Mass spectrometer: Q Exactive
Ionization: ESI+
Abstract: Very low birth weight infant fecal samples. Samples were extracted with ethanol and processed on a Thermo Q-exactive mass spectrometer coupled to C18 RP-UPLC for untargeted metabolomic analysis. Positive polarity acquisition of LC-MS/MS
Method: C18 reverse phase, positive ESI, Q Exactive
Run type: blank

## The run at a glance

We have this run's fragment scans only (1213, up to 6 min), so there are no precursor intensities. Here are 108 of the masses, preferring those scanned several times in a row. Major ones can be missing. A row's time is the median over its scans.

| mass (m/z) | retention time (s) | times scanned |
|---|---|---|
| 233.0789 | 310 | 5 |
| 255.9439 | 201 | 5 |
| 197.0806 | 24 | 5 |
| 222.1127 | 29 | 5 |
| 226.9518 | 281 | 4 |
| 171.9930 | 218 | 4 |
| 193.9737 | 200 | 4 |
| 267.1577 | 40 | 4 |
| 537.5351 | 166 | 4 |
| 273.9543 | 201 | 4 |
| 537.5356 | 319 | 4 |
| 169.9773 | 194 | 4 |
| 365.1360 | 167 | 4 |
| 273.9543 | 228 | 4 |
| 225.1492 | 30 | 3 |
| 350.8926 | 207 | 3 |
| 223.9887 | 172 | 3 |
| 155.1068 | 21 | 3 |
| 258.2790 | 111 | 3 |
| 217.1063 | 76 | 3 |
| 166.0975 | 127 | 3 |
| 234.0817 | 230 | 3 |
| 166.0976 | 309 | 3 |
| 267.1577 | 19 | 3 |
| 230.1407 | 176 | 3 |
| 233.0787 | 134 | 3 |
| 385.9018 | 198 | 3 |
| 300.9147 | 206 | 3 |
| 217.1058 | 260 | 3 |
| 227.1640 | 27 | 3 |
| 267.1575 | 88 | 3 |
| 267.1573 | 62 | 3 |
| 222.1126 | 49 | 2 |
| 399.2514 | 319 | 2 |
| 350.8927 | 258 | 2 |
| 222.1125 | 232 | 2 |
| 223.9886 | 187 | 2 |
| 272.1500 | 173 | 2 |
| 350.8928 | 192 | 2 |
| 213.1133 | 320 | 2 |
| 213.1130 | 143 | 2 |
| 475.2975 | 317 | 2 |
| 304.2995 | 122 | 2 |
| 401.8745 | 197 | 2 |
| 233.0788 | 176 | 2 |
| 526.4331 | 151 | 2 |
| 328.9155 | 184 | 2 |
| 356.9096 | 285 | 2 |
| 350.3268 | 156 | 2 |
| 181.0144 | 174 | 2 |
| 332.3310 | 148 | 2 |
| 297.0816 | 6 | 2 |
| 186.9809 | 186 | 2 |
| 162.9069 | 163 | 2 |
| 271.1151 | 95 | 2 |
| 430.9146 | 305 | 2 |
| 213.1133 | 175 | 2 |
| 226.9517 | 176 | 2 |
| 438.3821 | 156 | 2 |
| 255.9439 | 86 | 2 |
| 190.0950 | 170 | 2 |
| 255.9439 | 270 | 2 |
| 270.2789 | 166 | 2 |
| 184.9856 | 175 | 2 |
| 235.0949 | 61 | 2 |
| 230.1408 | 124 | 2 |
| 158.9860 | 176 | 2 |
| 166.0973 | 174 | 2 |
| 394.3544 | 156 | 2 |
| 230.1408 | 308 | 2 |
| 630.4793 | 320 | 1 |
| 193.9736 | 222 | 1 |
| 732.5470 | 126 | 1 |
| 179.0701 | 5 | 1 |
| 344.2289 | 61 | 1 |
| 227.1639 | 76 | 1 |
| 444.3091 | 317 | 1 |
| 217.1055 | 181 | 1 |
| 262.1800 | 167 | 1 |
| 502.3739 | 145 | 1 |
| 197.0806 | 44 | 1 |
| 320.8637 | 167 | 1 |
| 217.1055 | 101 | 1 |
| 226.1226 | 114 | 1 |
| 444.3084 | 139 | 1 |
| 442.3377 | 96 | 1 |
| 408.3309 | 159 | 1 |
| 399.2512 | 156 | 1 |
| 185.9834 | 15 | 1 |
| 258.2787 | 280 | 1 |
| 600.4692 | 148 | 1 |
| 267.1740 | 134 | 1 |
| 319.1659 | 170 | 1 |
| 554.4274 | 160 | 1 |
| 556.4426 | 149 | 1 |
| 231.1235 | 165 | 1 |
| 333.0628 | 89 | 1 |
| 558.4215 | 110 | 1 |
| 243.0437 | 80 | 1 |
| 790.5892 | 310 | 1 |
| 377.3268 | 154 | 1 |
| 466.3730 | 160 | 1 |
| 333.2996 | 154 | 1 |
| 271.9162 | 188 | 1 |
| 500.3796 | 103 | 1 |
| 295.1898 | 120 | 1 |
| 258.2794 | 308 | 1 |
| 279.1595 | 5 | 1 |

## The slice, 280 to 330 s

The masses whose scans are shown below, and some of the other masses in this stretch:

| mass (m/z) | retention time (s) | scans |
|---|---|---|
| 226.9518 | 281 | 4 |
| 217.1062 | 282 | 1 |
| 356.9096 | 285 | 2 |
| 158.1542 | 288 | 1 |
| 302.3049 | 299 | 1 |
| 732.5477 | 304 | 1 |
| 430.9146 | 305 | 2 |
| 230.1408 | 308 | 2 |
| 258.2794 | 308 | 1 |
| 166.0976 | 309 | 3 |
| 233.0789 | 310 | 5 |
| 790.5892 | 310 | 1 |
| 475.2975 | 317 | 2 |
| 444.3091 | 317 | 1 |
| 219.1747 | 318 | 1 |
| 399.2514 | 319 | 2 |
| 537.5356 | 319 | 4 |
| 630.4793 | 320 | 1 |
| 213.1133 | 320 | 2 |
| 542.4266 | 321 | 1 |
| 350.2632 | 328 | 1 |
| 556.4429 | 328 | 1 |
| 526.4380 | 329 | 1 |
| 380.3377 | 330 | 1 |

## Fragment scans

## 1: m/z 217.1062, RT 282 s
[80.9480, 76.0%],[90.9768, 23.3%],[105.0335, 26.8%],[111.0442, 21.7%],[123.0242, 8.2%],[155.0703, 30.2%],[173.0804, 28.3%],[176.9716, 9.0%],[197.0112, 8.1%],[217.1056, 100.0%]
Best ion formula, uncertain: C10H17O5+. This spectrum alone may not be enough to confirm it.

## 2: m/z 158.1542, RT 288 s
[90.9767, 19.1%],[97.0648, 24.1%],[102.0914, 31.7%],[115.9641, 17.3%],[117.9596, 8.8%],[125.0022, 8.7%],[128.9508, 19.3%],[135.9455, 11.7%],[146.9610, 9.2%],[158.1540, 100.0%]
Neutral losses: C4H8 to 102.0914. Best ion formula, uncertain: C9H20NO+. This spectrum alone may not be enough to confirm it.

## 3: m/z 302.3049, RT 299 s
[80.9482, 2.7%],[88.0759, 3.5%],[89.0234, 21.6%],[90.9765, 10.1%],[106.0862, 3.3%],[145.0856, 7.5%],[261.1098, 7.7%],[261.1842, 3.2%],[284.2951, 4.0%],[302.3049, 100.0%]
Neutral losses: H2O to 284.2951. The ion is C18H40NO2+.

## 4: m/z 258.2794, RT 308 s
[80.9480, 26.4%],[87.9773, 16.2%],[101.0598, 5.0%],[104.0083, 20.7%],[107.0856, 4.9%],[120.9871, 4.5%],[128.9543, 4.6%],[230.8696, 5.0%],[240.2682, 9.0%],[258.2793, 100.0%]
Neutral losses: H2O to 240.2682. Ion C16H36NO+, likely [M+H]+ of C16H35NO; structure open.

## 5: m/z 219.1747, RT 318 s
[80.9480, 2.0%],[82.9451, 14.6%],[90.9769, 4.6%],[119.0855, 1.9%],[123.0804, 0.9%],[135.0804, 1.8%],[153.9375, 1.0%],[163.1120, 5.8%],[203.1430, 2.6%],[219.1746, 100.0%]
Neutral losses: C4H8 to 163.1120. The ion is C15H23O+.

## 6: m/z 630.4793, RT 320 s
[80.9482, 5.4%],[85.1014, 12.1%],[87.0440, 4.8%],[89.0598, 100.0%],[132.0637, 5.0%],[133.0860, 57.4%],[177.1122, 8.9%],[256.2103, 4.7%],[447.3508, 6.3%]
Best ion formula, uncertain: C31H68NO11+. (p = 0.78)

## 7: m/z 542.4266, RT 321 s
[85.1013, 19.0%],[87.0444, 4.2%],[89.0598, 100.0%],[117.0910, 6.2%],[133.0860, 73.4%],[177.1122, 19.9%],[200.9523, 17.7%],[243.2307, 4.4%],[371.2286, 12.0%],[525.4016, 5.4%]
[M+NH4]+ of C27H56O9; a weak lead is CCCCCCCCCCCOCCOCCOCCOCCOCCOCCOCCOCCO or something close to it. (p = 0.58)

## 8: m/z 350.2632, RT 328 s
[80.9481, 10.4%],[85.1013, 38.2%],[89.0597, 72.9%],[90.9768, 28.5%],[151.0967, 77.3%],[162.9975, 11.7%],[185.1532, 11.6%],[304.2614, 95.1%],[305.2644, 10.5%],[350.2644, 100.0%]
Small ions: 89.0597 C4H9O2+, 85.1013 C6H13+. Possible markers: 89.0597 (polyethylene glycol unit).

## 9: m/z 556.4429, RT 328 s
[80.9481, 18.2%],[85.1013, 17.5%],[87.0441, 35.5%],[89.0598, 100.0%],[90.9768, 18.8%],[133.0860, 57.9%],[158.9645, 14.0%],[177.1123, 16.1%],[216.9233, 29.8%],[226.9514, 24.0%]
[M+NH4]+ of C28H58O9; a weak lead is Octaethylene glycol monododecyl ether, CCCCCCCCCCCCOCCOCCOCCOCCOCCOCCOCCOCCO or something close to it. (p = 0.53) Likely class: Organooxygen compounds.

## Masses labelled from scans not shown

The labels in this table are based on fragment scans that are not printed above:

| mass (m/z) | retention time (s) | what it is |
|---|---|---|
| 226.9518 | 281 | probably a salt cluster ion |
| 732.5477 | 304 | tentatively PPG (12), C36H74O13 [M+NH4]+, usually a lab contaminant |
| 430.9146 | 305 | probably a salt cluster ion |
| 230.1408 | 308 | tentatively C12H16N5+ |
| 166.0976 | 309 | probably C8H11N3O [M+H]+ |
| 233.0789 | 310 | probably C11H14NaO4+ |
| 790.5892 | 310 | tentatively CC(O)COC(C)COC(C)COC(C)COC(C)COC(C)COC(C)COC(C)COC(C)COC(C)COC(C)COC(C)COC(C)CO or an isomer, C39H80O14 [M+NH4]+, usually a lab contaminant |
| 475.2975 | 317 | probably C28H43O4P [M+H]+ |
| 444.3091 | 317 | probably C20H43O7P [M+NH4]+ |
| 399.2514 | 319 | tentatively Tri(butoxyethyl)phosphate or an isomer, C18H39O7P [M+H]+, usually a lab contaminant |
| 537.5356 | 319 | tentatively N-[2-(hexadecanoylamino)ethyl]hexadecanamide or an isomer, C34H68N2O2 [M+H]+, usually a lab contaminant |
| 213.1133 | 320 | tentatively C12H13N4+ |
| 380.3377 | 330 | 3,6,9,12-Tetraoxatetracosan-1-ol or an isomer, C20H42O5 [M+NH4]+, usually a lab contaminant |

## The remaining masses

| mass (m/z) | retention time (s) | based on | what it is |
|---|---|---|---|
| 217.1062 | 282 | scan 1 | tentatively C10H17O5+ |
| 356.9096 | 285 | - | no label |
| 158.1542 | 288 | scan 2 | tentatively C9H20NO+ |
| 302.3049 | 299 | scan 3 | probably C18H40NO2+ |
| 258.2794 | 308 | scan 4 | probably C16H35NO [M+H]+ |
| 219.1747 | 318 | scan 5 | probably C15H23O+ |
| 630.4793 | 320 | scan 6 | tentatively C31H68NO11+ |
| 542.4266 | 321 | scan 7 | tentatively CCCCCCCCCCCOCCOCCOCCOCCOCCOCCOCCOCCO or an isomer, C27H56O9 [M+NH4]+, usually a lab contaminant |
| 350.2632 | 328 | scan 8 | no label |
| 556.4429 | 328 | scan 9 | tentatively Octaethylene glycol monododecyl ether or an isomer, C28H58O9 [M+NH4]+, usually a lab contaminant |
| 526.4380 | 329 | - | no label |